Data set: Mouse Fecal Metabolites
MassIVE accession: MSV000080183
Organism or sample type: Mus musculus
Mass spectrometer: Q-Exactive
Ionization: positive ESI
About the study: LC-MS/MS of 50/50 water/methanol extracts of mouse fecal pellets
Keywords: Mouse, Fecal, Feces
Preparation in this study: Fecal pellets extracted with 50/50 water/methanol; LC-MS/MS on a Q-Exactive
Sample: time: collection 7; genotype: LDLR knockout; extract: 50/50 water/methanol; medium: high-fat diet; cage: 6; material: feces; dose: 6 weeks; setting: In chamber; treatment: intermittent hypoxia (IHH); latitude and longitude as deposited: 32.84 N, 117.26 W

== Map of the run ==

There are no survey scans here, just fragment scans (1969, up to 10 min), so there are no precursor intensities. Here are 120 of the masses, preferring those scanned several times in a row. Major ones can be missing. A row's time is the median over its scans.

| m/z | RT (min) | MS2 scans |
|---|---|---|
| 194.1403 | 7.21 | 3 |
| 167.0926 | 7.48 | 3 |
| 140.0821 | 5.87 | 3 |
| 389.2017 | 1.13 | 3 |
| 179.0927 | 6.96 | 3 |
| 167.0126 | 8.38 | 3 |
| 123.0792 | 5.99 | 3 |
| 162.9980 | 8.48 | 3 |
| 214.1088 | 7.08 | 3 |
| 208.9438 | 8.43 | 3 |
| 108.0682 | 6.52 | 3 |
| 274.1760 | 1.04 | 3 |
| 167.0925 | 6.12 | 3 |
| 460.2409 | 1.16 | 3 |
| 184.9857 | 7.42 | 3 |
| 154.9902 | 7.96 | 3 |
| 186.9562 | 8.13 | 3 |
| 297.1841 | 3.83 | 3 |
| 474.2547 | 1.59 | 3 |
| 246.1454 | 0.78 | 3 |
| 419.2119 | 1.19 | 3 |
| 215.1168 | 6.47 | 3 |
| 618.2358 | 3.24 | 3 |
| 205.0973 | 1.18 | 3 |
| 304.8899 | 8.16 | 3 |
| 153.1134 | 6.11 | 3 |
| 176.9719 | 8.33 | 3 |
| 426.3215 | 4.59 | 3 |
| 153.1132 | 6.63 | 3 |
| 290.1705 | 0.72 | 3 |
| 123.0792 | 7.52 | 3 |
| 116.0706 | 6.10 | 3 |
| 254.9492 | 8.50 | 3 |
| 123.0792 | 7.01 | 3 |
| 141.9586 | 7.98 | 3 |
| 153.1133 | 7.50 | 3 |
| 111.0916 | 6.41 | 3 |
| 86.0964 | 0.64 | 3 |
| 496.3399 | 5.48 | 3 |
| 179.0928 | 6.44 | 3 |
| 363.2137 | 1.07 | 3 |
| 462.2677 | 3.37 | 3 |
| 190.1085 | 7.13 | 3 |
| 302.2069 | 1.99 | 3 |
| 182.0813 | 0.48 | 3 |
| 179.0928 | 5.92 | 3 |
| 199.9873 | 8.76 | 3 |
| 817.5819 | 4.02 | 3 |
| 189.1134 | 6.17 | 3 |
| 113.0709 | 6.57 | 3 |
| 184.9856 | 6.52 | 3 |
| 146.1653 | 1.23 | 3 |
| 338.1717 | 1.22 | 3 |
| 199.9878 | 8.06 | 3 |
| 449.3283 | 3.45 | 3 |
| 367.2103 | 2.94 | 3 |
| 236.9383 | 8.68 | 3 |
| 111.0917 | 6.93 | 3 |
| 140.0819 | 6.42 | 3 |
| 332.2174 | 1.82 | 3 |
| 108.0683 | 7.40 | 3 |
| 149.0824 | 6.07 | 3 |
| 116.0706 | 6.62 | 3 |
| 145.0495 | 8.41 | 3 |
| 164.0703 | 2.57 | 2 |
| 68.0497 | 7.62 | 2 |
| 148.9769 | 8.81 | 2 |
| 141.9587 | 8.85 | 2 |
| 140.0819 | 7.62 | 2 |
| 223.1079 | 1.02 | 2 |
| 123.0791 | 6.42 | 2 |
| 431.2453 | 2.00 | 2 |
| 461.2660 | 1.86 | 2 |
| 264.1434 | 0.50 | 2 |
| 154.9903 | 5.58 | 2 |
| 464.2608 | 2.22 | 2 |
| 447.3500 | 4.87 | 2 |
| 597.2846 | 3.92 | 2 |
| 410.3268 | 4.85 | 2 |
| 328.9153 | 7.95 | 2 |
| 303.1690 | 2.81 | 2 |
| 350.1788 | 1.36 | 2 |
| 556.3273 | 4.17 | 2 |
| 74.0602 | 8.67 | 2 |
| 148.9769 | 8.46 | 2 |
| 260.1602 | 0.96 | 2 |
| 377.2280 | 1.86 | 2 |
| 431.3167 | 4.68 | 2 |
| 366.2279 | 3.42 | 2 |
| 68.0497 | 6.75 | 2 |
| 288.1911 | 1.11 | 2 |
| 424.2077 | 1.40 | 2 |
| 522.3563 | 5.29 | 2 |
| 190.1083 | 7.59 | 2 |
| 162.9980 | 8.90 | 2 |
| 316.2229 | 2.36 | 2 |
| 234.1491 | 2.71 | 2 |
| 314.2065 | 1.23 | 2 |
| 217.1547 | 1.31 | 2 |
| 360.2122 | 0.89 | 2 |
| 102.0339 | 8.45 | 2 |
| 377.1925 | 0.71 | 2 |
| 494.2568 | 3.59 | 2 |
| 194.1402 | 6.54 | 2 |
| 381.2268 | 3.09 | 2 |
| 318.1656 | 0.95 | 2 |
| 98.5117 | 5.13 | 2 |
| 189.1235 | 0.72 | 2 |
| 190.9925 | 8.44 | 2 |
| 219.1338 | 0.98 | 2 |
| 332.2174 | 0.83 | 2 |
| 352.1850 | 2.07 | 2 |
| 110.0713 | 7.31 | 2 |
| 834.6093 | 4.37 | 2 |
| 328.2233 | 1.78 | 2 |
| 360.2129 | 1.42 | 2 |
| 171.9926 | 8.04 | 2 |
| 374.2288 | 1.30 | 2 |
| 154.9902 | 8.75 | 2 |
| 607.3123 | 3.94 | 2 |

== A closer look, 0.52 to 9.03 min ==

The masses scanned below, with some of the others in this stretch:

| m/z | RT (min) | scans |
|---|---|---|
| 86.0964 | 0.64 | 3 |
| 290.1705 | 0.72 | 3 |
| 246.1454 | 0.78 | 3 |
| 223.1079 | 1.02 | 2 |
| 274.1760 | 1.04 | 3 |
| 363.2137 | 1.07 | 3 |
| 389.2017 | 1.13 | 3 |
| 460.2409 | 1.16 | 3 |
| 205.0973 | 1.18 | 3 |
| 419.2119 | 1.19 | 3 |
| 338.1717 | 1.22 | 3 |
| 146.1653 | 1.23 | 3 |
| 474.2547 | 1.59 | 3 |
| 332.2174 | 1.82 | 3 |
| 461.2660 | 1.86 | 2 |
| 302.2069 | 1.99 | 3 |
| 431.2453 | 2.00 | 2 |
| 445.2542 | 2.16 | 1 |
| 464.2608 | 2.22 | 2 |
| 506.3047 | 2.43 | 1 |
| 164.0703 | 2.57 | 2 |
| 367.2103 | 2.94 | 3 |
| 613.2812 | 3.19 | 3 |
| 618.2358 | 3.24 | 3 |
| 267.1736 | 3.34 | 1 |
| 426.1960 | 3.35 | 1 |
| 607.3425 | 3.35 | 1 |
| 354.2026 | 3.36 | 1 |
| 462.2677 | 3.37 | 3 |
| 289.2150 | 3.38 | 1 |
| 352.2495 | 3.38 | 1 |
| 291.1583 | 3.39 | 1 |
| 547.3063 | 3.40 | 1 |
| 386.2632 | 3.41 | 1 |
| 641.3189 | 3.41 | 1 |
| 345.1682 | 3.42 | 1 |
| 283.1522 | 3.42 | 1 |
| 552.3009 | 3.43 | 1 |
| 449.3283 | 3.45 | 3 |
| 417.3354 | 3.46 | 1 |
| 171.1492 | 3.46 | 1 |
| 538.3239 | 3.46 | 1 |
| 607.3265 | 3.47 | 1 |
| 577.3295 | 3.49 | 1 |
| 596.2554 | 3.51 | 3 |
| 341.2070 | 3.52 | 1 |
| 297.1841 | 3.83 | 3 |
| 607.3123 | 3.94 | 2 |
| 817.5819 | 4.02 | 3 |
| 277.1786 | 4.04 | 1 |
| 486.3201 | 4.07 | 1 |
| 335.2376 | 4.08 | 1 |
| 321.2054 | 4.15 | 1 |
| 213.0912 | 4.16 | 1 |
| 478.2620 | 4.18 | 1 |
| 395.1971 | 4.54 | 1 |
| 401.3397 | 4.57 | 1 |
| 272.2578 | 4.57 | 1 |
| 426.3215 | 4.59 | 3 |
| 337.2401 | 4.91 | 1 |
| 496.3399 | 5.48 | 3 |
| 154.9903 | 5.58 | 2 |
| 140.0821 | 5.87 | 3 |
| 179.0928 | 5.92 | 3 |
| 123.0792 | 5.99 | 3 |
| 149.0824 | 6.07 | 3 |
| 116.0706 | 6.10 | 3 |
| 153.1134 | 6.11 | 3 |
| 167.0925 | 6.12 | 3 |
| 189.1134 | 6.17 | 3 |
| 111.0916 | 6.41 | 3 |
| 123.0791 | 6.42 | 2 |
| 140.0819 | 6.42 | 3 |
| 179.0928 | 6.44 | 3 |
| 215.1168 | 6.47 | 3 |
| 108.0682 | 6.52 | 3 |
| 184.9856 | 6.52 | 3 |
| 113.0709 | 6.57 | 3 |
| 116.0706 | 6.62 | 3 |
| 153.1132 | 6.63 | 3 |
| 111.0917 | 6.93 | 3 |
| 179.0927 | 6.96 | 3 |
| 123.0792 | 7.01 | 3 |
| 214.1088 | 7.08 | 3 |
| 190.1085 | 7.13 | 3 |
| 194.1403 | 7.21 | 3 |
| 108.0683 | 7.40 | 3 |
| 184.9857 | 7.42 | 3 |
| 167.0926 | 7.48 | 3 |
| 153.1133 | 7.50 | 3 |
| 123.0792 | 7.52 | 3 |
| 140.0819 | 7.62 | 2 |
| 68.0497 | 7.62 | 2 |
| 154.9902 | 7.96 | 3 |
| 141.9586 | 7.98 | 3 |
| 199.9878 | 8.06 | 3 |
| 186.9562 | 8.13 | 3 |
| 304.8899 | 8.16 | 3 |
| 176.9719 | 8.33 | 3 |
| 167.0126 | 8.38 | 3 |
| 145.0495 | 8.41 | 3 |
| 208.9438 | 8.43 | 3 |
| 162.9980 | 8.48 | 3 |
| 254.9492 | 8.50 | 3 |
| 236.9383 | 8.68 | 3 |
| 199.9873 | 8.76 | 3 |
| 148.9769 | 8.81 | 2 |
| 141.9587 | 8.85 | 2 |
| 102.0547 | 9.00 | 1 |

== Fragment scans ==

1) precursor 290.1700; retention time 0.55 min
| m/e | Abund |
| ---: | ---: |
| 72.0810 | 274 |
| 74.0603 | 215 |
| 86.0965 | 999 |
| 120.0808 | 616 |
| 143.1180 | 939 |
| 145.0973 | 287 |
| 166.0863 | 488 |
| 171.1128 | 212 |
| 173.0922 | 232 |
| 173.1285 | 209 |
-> Likely formula C12H23N3O5 ([M+H]+, ion C12H24N3O5+).
Peaks: 173.1285 C8H17N2O2+ | 173.0922 C7H13N2O3+ | 171.1128 C8H15N2O2+ | 166.0863 C9H12NO2+ | 145.0973 C6H13N2O2+ | 143.1180 C7H15N2O+ | 120.0808 C8H10N+ | 86.0965 C5H12N+ | 74.0603 C3H8NO+ | 72.0810 C4H10N+
Ranked candidates for C12H23N3O5 [M+H]+: Gly-Ile-Thr, CCC(C)C(NC(=O)CN)C(=O)NC(C(=O)O)C(C)O, p=0.10 | not listed, p=0.90

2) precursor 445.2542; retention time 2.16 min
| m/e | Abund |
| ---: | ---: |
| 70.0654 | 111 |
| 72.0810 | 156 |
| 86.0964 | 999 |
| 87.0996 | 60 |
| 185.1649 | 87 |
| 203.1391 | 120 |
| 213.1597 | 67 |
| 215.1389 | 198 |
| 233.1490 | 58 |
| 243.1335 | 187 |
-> By mass alone: 86.0964 C5H12N+, 72.0810 C4H10N+, 70.0654 C4H8N+. Commonly read as 86.0964 (leucine or isoleucine immonium), though other structures fit. Formula candidates: C21H37N2O8+, score 0.13. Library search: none.

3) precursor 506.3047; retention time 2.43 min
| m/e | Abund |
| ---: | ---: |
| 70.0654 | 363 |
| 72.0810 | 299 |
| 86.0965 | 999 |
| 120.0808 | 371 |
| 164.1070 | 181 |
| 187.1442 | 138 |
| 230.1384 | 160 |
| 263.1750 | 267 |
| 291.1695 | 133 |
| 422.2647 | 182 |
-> By mass alone: 120.0808 C8H10N+, 86.0965 C5H12N+, 72.0810 C4H10N+, 70.0654 C4H8N+. Commonly read as 120.0808 (phenylalanine immonium), 86.0965 (leucine or isoleucine immonium), 70.0654 (proline immonium), though other structures fit. Formula candidates: C27H44N3O4S+, score 0.10. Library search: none.

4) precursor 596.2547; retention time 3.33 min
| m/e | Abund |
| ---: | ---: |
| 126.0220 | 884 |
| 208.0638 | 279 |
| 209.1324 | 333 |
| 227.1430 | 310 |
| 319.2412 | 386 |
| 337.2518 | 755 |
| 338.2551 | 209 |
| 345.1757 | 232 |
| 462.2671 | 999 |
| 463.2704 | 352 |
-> [M+H]+ of C26H45NO10S2; a weak lead is 3-Sulfocholyltaurine, CC(CCC(=O)NCCS(=O)(=O)O)C1CCC2C3C(O)CC4CC(OS(=O)(=O)O)CCC4(C)C3CC(O)C12C or something close to it. Class: Steroids and steroid derivatives.
Peaks: 462.2671 C22H40NO9+ | 345.1757 C13H29O10+ | 337.2518 C24H33O+ | 319.2412 C24H31+ | 227.1430 C16H19O+ | 209.1324 C16H17+ | 208.0638 C7H14NO4S+ | 126.0220 C2H8NO3S+
Ranked candidates for C26H45NO10S2 [M+H]+: 3-Sulfocholyltaurine, CC(CCC(=O)NCCS(=O)(=O)O)C1CCC2C3C(O)CC4CC(OS(=O)(=O)O)CCC4(C)C3CC(O)C12C, p=0.40 | CC(CCC(=O)NCCS(=O)(=O)O)C1CCC2C3C(OS(=O)(=O)O)CC4CC(O)CCC4(C)C3CC(O)C12C, p=0.13 | CC(CCC(=O)NCCS(=O)(=O)O)C1CCC2C3C(OS(=O)(=O)O)C(O)C4CC(O)CCC4(C)C3CCC12C, p=0.06 | not listed, p=0.41

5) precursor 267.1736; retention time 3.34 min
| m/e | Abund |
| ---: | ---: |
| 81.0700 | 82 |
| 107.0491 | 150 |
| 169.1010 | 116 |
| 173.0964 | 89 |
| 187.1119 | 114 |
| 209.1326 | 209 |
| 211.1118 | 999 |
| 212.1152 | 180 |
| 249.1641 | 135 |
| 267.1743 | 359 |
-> [M+H-H2O]+ of C19H24O2; probably Methyltrienolone, CC1(O)CCC2C3CCC4=CC(=O)CCC4=C3C=CC21C or a near isomer.
Peaks: 267.1743 precursor | 249.1641 C19H21+ loss of H2O | 211.1118 C15H15O+ loss of C4H8 | 209.1326 C16H17+ loss of C3H6O | 187.1119 C13H15O+ loss of C6H8 | 173.0964 C12H13O+ loss of C7H10 | 169.1010 C13H13+ loss of C6H10O | 107.0491 C7H7O+ | 81.0700 C6H9+
Ranked candidates for C19H24O2 [M+H-H2O]+: Methyltrienolone, CC1(O)CCC2C3CCC4=CC(=O)CCC4=C3C=CC21C, p=0.48 | CC12CCC(O)CC1=CC=C1C2=CCC2(C)C(=O)CCC12, p=0.10 | not listed, p=0.42

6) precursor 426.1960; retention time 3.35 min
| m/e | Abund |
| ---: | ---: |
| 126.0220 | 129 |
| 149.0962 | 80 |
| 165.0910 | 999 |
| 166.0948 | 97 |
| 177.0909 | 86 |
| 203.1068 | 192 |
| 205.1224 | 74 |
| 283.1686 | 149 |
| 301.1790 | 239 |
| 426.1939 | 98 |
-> Likely formula C21H31NO6S ([M+H]+, ion C21H32NO6S+).
Peaks: 426.1939 precursor | 301.1790 C19H25O3+ | 283.1686 C19H23O2+ | 205.1224 C13H17O2+ | 203.1068 C13H15O2+ | 177.0909 C11H13O2+ | 165.0910 C10H13O2+ | 149.0962 C10H13O+ | 126.0220 C2H8NO3S+

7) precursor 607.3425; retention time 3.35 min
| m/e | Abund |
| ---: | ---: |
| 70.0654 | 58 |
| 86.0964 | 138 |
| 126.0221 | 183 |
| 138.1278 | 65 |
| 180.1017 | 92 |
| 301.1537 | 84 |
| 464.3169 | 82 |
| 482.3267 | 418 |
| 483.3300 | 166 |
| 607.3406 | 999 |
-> By mass alone: 138.1278 C9H16N+, 86.0964 C5H12N+, 70.0654 C4H8N+. Commonly read as 86.0964 (leucine or isoleucine immonium), though other structures fit. Formula candidates: C32H51N2O7S+, score 0.11. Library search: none.

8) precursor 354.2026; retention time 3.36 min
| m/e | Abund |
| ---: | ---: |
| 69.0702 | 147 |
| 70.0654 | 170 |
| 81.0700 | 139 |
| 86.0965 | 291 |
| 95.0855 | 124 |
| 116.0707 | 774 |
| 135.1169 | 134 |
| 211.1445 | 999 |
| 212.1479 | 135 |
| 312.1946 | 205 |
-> Likely formula C17H27N3O5 ([M+H]+, ion C17H28N3O5+).
Peaks: 211.1445 C11H19N2O2+ | 135.1169 C10H15+ | 116.0707 C5H10NO2+ | 95.0855 C7H11+ | 86.0965 C5H12N+ | 81.0700 C6H9+ | 70.0654 C4H8N+ | 69.0702 C5H9+

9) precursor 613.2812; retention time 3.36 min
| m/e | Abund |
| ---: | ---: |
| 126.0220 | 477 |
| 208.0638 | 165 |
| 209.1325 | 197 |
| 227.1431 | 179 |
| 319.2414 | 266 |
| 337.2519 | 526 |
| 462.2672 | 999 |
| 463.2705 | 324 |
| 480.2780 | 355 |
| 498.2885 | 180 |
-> [M+NH4]+ of C26H45NO10S2; a weak lead is 3-Sulfocholyltaurine, CC(CCC(=O)NCCS(=O)(=O)O)C1CCC2C3C(O)CC4CC(OS(=O)(=O)O)CCC4(C)C3CC(O)C12C or something close to it. Class: Steroids and steroid derivatives.
Peaks: 498.2885 C23H48NO6S2+ | 462.2672 C22H40NO9+ | 227.1431 C16H19O+ | 208.0638 C7H14NO4S+ | 126.0220 C2H8NO3S+
Ranked candidates for C26H45NO10S2 [M+NH4]+: 3-Sulfocholyltaurine, CC(CCC(=O)NCCS(=O)(=O)O)C1CCC2C3C(O)CC4CC(OS(=O)(=O)O)CCC4(C)C3CC(O)C12C, p=0.28 | CC(CCC(=O)NCCS(=O)(=O)O)C1CCC2C3C(OS(=O)(=O)O)CC4CC(O)CCC4(C)C3CC(O)C12C, p=0.14 | CC(CCC(=O)NCCS(=O)(=O)O)C1CCC2C3C(O)CC4CC(O)CCC4(C)C3CC(OS(=O)(=O)O)C12C (in silico), p=0.03 | not listed, p=0.55

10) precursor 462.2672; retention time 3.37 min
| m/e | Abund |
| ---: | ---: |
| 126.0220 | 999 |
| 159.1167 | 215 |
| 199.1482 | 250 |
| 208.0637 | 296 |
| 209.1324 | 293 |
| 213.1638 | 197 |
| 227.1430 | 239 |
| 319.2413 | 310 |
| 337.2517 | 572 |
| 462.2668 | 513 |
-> Ion formula probably C26H40NO4S+.
Peaks: 462.2668 precursor | 337.2517 C24H33O+ | 319.2413 C24H31+ | 227.1430 C16H19O+ | 213.1638 C16H21+ | 209.1324 C16H17+ | 208.0637 C7H14NO4S+ | 199.1482 C15H19+ | 159.1167 C12H15+ | 126.0220 C2H8NO3S+

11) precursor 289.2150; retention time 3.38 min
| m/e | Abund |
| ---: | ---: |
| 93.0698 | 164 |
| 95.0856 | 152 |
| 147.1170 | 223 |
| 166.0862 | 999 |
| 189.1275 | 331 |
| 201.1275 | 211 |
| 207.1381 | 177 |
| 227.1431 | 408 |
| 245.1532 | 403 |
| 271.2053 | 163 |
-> Ion formula probably C19H29O2+. This scan alone may not settle the call.
Peaks: 271.2053 C19H27O+ loss of H2O | 245.1532 C16H21O2+ loss of C3H8 | 227.1431 C16H19O+ | 207.1381 C13H19O2+ loss of C6H10 | 201.1275 C14H17O+ loss of C5H12O | 189.1275 C13H17O+ | 147.1170 C11H15+ | 95.0856 C7H11+ | 93.0698 C7H9+

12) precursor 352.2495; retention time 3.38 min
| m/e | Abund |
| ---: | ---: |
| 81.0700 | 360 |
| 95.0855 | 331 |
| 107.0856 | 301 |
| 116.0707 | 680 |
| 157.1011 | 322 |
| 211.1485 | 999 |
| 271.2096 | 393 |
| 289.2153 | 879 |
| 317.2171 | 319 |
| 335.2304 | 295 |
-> Ion formula probably C20H34NO4+.
Peaks: 289.2153 C19H29O2+ loss of CH5NO2 | 157.1011 C12H13+ | 107.0856 C8H11+ | 95.0855 C7H11+ | 81.0700 C6H9+

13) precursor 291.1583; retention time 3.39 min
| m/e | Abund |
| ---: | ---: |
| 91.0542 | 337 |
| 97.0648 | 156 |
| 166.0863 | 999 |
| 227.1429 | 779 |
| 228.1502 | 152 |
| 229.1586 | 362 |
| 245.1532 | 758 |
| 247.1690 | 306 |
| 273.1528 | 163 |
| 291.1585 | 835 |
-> Likely formula C17H22O4 ([M+H]+, ion C17H23O4+).
Peaks: 291.1585 precursor | 247.1690 C16H23O2+ loss of CO2 | 245.1532 C16H21O2+ loss of CH2O2 | 229.1586 C16H21O+ loss of CH2O3 | 228.1502 C16H20O+• | 227.1429 C16H19O+ loss of CH2O2 + H2O | 97.0648 C6H9O+ | 91.0542 C7H7+

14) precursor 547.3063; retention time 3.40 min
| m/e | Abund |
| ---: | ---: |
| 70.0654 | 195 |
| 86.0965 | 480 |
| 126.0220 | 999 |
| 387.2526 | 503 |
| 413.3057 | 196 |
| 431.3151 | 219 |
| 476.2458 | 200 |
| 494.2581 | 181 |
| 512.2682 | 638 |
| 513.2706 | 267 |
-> Ion formula probably C26H47N2O8S+. This ion alone may not settle the call.
Peaks: 512.2682 C26H42NO7S+ loss of H2O + NH3 | 494.2581 C26H40NO6S+ loss of 2 H2O + NH3 | 476.2458 C26H38NO5S+ | 413.3057 C24H45O3S+ | 387.2526 C24H35O4+ | 126.0220 C2H8NO3S+ | 86.0965 C5H12N+ | 70.0654 C4H8N+

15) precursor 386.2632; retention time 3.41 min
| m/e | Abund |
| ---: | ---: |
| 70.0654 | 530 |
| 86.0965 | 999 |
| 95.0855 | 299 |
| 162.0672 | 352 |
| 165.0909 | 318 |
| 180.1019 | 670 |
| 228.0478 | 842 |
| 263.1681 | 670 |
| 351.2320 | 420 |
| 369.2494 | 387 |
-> By mass alone: 95.0855 C7H11+, 86.0965 C5H12N+, 70.0654 C4H8N+. Commonly read as 86.0965 (leucine or isoleucine immonium), 70.0654 (proline immonium), though other structures fit. Formula: undetermined. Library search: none.

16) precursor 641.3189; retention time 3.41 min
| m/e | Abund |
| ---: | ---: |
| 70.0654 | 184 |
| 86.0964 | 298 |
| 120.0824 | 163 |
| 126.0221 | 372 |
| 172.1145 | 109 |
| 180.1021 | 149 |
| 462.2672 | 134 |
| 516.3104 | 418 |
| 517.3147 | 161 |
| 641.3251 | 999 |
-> By mass alone: 86.0964 C5H12N+, 70.0654 C4H8N+. Commonly read as 86.0964 (leucine or isoleucine immonium), 70.0654 (proline immonium), though other structures fit. Formula: undetermined. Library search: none.

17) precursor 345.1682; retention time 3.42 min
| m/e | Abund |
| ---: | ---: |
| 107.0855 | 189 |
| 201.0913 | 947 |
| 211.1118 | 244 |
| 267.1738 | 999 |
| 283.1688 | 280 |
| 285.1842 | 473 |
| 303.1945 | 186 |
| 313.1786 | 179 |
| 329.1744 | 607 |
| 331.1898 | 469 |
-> Ion formula probably C20H25O5+.
Peaks: 283.1688 C19H23O2+ loss of CH2O3 | 267.1738 C19H23O+ loss of CH2O4 | 211.1118 C15H15O+ | 201.0913 C13H13O2+ | 107.0855 C8H11+

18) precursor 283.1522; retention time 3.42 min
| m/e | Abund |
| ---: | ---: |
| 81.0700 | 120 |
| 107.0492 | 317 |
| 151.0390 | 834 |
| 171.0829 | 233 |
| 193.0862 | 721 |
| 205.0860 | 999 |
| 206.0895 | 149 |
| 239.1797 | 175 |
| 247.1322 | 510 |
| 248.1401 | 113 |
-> Likely formula C15H22O5 ([M+H]+, ion C15H23O5+).
Peaks: 248.1401 C15H20O3+• | 247.1322 C15H19O3+ loss of 2 H2O | 205.0860 C12H13O3+ | 193.0862 C11H13O3+ loss of C4H10O2 | 151.0390 C8H7O3+ | 107.0492 C7H7O+ | 81.0700 C6H9+

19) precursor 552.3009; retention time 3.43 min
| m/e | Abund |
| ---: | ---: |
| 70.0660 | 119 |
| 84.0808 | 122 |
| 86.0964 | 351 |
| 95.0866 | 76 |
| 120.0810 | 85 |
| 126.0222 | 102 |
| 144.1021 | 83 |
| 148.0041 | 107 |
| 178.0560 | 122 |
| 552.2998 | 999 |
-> By mass alone: 120.0810 C8H10N+, 95.0866 C7H11+, 86.0964 C5H12N+, 84.0808 C5H10N+, 70.0660 C4H8N+. Commonly read as 120.0810 (phenylalanine immonium), 86.0964 (leucine or isoleucine immonium), 84.0808 (lysine or pipecolate immonium), though other structures fit. Formula: undetermined. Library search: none.

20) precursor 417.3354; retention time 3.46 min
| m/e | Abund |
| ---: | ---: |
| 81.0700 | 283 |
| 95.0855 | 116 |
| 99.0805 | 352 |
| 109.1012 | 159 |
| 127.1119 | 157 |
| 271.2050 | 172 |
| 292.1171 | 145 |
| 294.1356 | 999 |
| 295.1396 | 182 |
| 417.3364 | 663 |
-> By mass alone: 109.1012 C8H13+, 95.0855 C7H11+, 81.0700 C6H9+. Formula: undetermined. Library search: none.

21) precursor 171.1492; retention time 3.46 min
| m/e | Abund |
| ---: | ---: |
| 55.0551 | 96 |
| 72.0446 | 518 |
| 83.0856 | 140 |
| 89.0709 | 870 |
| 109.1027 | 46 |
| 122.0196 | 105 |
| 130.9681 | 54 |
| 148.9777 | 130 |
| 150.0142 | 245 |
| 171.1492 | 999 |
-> Tentatively 3-Cyclohexyl-1,1-dimethylurea, CN(C)C(=O)NC1CCCCC1 (C9H18N2O, [M+H]+).
Peaks: 171.1492 precursor | 89.0709 C3H9N2O+ loss of C6H10 | 83.0856 C6H11+ loss of C3H8N2O | 72.0446 C3H6NO+ loss of C6H13N | 55.0551 C4H7+
Ranked candidates for C9H18N2O [M+H]+: 3-Cyclohexyl-1,1-dimethylurea, CN(C)C(=O)NC1CCCCC1, p=0.62 | not listed, p=0.38

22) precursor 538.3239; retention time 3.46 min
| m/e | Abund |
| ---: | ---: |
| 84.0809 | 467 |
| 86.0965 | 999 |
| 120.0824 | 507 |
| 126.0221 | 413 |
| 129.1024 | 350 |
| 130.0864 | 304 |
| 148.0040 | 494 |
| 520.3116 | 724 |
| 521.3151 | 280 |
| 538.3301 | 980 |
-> Neutral losses: H2O to 520.3116. By mass alone: 86.0965 C5H12N+, 84.0809 C5H10N+. Commonly read as 86.0965 (leucine or isoleucine immonium), 84.0809 (lysine or pipecolate immonium), though other structures fit. Formula: undetermined. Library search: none.

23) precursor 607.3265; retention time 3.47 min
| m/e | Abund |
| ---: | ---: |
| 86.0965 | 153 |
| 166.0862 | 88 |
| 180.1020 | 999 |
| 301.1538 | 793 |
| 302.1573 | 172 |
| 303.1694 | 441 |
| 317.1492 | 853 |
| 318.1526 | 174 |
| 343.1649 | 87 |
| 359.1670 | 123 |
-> By mass alone: 86.0965 C5H12N+. Commonly read as 86.0965 (leucine or isoleucine immonium), though other structures fit. Formula: undetermined. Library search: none.

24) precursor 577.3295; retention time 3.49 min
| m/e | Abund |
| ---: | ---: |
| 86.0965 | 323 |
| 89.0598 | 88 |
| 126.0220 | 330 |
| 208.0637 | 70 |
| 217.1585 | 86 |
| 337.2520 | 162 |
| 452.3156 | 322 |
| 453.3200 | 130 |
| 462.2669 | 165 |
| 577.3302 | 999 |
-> Ion formula probably C31H49N2O6S+. Class: Steroids and steroid derivatives.
Peaks: 577.3302 precursor | 452.3156 C29H42NO3+ | 217.1585 C15H21O+ | 208.0637 C7H14NO4S+ | 126.0220 C2H8NO3S+ | 86.0965 C5H12N+

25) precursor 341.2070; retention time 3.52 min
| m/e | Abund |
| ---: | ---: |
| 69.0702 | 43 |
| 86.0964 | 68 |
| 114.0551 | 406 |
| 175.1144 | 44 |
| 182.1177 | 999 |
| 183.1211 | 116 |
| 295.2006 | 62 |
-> Likely formula C17H28N2O5 ([M+H]+, ion C17H29N2O5+). Class: Carboxylic acids and derivatives. This scan alone may not settle the call.
Peaks: 295.2006 C16H27N2O3+ loss of CH2O2 | 182.1177 C10H16NO2+ | 114.0551 C5H8NO2+ | 86.0964 C5H12N+ | 69.0702 C5H9+

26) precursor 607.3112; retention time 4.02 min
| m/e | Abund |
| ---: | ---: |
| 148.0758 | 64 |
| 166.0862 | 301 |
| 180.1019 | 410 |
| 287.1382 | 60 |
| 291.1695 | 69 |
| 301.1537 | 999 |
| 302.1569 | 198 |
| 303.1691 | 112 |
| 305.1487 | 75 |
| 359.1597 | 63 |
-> Likely formula C33H42N4O7 ([M+H]+, ion C33H43N4O7+). Class: Tetrapyrroles and derivatives.
Peaks: 359.1597 C19H23N2O5+ | 305.1487 C16H21N2O4+ | 303.1691 C17H23N2O3+ | 301.1537 C17H21N2O3+ | 291.1695 C16H23N2O3+ | 287.1382 C16H19N2O3+ | 180.1019 C10H14NO2+ | 166.0862 C9H12NO2+ | 148.0758 C9H10NO+

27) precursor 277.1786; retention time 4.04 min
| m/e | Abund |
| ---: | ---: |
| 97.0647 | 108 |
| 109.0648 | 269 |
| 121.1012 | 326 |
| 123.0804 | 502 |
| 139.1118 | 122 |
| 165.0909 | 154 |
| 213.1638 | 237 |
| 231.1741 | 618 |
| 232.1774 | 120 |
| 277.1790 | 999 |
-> Ion formula C17H25O3+; adduct and structure open.
Peaks: 277.1790 precursor | 231.1741 C16H23O+ loss of CH2O2 | 213.1638 C16H21+ loss of CH2O2 + H2O | 165.0909 C10H13O2+ | 139.1118 C9H15O+ | 123.0804 C8H11O+ | 121.1012 C9H13+ | 109.0648 C7H9O+ | 97.0647 C6H9O+

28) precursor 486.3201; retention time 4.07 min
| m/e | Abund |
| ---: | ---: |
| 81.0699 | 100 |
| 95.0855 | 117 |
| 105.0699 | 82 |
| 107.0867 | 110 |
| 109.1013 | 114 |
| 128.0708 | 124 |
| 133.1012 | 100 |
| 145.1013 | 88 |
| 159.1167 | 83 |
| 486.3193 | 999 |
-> Ion formula C29H44NO5+; adduct and structure open.
Peaks: 486.3193 precursor | 159.1167 C12H15+ | 145.1013 C11H13+ | 133.1012 C10H13+ | 128.0708 C6H10NO2+ | 109.1013 C8H13+ | 107.0867 C8H11+ | 105.0699 C8H9+ | 95.0855 C7H11+ | 81.0699 C6H9+

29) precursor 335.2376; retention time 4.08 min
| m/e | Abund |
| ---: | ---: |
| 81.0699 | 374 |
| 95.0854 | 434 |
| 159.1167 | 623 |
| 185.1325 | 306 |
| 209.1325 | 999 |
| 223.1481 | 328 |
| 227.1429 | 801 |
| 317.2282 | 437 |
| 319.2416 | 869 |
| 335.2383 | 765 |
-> Ion formula probably C24H31O+. Possibly formed in the source.
Peaks: 335.2383 precursor | 317.2282 C24H29+ loss of H2O | 227.1429 C16H19O+ | 223.1481 C17H19+ | 209.1325 C16H17+ | 185.1325 C14H17+ | 159.1167 C12H15+ | 95.0854 C7H11+ | 81.0699 C6H9+

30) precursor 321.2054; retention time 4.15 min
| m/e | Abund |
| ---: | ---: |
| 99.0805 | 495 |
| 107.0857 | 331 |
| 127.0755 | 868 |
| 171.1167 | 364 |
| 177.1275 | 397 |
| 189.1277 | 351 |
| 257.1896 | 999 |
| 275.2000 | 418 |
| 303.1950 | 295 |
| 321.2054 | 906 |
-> Likely formula C19H28O4 ([M+H]+, ion C19H29O4+).
Peaks: 321.2054 precursor | 303.1950 C19H27O3+ loss of H2O | 275.2000 C18H27O2+ loss of CH2O2 | 257.1896 C18H25O+ loss of CH2O2 + H2O | 189.1277 C13H17O+ | 177.1275 C12H17O+ | 171.1167 C13H15+ | 127.0755 C7H11O2+ | 107.0857 C8H11+ | 99.0805 C6H11O+

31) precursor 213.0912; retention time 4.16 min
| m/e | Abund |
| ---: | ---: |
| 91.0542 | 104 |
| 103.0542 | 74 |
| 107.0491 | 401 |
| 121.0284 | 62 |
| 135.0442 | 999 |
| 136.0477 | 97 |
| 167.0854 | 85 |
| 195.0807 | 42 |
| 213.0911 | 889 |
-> Ion formula C14H13O2+; adduct and structure open. Class: Stilbenes.
Peaks: 213.0911 precursor | 195.0807 C14H11O+ loss of H2O | 167.0854 C13H11+ loss of CH2O2 | 135.0442 C8H7O2+ loss of C6H6 | 121.0284 C7H5O2+ loss of C7H8 | 107.0491 C7H7O+ | 103.0542 C8H7+ | 91.0542 C7H7+

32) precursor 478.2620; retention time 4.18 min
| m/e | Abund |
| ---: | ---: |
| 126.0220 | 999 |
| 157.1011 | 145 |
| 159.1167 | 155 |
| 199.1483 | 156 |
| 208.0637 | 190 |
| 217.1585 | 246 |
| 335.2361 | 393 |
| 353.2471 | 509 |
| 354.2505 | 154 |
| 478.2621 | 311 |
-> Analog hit: taurohyocholic acid | CC(CCC(=O)NCCS(=O)(=O)O)C1CCC2C3C(O)C(O)C4CC(O)CCC4(C)C3CCC12C | [M+H-2H2O]+ | delta -2.0157 | -H2. (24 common, 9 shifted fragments) Ion formula C26H40NO5S+. The scaffold is a hypothesis.
Peaks: 478.2621 precursor | 353.2471 C24H33O2+ | 335.2361 C24H31O+ | 208.0637 C7H14NO4S+ | 199.1483 C15H19+ | 159.1167 C12H15+ | 157.1011 C12H13+ | 126.0220 C2H8NO3S+

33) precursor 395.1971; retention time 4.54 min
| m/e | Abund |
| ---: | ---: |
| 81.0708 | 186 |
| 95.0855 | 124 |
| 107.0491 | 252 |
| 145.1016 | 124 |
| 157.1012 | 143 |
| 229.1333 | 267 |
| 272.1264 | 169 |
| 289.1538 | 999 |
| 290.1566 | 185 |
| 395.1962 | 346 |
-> Likely formula C23H26N2O4 ([M+H]+, ion C23H27N2O4+).
Peaks: 395.1962 precursor | 289.1538 C16H21N2O3+ | 272.1264 C16H18NO3+ | 229.1333 C14H17N2O+ | 157.1012 C12H13+ | 145.1016 C11H13+ | 107.0491 C7H7O+ | 95.0855 C7H11+ | 81.0708 C6H9+

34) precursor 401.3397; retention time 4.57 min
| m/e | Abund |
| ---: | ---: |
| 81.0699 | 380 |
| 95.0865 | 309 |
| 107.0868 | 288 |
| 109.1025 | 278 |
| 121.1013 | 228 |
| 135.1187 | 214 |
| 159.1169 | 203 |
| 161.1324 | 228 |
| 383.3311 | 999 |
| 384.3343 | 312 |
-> Ion formula C27H45O2+; adduct and structure open. Class: Steroids and steroid derivatives.
Peaks: 383.3311 C27H43O+ loss of H2O | 161.1324 C12H17+ | 159.1169 C12H15+ | 121.1013 C9H13+ | 95.0865 C7H11+ | 81.0699 C6H9+

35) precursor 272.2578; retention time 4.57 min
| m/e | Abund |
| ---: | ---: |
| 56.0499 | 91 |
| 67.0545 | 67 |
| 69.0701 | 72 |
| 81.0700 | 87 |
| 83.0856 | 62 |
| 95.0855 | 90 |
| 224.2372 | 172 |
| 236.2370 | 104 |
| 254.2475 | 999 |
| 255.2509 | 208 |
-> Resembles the [M+H]+ spectrum of SPB 17:1;O2 (m/z 286.2741); the precursor differs by -CH2. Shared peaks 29, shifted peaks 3. Formula C16H33NO2, [M+H]+. Likely change: one CH2 fewer (demethylated form or lower homolog). The link is tentative.
Peaks: 254.2475 C16H32NO+ loss of H2O | 236.2370 C16H30N+ loss of 2 H2O | 224.2372 C15H30N+ loss of CH4O2 | 95.0855 C7H11+ | 83.0856 C6H11+ | 81.0700 C6H9+ | 69.0701 C5H9+ | 67.0545 C5H7+ | 56.0499 C3H6N+

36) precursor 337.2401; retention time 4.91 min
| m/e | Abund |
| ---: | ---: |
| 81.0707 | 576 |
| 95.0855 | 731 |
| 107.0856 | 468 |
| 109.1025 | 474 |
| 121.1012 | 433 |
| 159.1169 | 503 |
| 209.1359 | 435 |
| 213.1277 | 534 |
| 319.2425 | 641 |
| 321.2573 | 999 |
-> By mass alone: 159.1169 C12H15+, 121.1012 C9H13+, 107.0856 C8H11+, 95.0855 C7H11+, 81.0707 C6H9+. Formula: undetermined. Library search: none.

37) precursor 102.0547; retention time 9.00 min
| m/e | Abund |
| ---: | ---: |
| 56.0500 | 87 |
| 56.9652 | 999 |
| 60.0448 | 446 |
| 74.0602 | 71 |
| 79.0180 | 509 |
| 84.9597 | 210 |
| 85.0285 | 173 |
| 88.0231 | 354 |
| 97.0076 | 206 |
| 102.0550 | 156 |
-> Likely formula C4H7NO2 ([M+H]+, ion C4H8NO2+). Some main peaks are unassigned, so the spectrum may be mixed.

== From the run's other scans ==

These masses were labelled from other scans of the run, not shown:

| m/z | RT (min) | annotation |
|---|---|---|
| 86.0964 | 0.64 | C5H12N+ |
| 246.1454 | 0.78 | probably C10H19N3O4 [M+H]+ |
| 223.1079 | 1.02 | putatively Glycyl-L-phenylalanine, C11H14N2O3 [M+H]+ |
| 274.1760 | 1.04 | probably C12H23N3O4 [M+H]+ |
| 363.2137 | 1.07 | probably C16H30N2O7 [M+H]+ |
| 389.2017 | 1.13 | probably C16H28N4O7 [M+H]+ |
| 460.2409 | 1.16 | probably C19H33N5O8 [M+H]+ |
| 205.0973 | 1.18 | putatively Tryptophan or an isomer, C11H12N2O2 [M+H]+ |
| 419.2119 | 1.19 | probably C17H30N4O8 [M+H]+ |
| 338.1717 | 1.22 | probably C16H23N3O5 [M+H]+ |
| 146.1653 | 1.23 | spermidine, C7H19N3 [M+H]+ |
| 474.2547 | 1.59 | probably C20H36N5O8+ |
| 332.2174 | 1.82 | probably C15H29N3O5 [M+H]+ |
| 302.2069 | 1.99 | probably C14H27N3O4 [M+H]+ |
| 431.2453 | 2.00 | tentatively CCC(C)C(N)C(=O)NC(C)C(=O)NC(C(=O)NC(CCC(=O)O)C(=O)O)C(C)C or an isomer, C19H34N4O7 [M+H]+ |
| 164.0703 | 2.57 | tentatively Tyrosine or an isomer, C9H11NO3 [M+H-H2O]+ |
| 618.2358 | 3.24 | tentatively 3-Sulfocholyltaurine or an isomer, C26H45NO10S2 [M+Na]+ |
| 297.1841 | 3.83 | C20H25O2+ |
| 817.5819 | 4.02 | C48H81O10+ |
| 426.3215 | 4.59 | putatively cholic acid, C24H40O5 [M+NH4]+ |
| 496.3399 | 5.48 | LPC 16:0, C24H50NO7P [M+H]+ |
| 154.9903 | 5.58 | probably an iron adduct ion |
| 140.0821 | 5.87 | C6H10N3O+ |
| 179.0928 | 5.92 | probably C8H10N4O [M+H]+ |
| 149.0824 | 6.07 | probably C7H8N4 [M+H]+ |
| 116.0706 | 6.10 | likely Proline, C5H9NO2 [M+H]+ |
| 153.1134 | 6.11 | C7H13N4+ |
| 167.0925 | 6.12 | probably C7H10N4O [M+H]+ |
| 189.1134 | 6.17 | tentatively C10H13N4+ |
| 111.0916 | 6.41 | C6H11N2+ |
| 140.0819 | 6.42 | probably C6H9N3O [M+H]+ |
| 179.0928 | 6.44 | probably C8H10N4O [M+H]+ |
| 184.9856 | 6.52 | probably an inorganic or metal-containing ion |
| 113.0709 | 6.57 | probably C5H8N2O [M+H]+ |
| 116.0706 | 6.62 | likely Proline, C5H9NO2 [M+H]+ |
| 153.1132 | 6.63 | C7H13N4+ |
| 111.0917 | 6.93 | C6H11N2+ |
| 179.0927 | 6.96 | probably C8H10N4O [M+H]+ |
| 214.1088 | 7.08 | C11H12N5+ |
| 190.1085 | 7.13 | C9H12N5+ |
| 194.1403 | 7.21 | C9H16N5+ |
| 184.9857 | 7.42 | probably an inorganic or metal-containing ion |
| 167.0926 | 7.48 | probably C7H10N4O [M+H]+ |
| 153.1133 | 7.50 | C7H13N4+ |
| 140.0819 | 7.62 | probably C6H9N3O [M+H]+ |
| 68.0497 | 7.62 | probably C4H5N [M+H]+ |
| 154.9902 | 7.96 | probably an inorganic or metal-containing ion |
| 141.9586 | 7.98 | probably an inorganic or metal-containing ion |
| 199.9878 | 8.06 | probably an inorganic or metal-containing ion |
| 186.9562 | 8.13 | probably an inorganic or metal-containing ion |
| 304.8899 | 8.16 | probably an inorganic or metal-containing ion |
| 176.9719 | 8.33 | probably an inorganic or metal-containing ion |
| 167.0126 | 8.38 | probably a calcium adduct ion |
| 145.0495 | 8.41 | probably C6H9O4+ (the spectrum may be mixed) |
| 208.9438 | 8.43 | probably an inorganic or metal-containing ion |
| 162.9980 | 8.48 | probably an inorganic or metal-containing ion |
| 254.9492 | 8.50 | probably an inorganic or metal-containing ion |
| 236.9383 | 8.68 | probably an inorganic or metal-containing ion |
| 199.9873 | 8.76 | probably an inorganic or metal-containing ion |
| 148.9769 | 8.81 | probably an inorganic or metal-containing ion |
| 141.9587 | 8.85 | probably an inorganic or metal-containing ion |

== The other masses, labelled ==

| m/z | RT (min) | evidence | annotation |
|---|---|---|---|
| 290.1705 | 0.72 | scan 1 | probably C12H23N3O5 [M+H]+ |
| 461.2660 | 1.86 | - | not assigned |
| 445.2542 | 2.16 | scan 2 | not assigned |
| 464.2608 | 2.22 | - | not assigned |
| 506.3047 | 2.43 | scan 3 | not assigned |
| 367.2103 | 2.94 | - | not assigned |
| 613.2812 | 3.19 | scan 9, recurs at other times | tentatively 3-Sulfocholyltaurine or an isomer, C26H45NO10S2 [M+NH4]+ (perhaps background, or a peak's tail) |
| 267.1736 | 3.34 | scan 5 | likely Methyltrienolone or an isomer, C19H24O2 [M+H-H2O]+ |
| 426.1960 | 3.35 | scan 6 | probably C21H31NO6S [M+H]+ |
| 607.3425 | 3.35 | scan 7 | not assigned |
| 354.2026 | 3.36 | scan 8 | probably C17H27N3O5 [M+H]+ |
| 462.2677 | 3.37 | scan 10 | tentatively C26H40NO4S+ |
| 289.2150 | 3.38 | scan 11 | tentatively C19H29O2+ |
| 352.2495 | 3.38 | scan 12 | tentatively C20H34NO4+ |
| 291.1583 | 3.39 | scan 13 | probably C17H22O4 [M+H]+ |
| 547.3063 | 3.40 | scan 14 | tentatively C26H47N2O8S+ |
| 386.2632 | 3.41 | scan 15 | not assigned |
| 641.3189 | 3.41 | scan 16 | not assigned |
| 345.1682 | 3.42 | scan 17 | tentatively C20H25O5+ |
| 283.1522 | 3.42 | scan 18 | probably C15H22O5 [M+H]+ |
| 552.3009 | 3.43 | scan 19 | not assigned |
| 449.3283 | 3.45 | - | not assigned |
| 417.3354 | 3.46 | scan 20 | not assigned |
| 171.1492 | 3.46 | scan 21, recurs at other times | tentatively 3-Cyclohexyl-1,1-dimethylurea, C9H18N2O [M+H]+ (perhaps background, or a peak's tail) |
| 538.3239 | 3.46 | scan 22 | not assigned |
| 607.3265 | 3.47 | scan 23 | not assigned |
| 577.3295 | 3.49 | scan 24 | tentatively C31H49N2O6S+ |
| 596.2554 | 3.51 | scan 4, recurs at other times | tentatively 3-Sulfocholyltaurine or an isomer, C26H45NO10S2 [M+H]+ (perhaps background, or a peak's tail) |
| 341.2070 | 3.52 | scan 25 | probably C17H28N2O5 [M+H]+ |
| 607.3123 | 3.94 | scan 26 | probably C33H42N4O7 [M+H]+ |
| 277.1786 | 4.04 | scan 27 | C17H25O3+ |
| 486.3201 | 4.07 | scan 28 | C29H44NO5+ |
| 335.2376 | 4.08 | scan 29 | tentatively C24H31O+ |
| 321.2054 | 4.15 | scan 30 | probably C19H28O4 [M+H]+ |
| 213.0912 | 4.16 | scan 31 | C14H13O2+ |
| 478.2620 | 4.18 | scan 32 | C26H40NO5S+ |
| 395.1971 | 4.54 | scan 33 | probably C23H26N2O4 [M+H]+ |
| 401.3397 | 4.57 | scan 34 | C27H45O2+ |
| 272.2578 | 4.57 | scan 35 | probably C16H33NO2 [M+H]+ |
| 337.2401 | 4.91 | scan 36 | not assigned |
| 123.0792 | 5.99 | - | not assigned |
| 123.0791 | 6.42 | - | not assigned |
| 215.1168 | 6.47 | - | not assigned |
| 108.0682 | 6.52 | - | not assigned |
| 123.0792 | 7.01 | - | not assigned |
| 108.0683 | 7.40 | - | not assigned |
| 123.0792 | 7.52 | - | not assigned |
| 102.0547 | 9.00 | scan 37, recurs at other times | probably C4H7NO2 [M+H]+ (the spectrum may be mixed) (perhaps background, or a peak's tail) |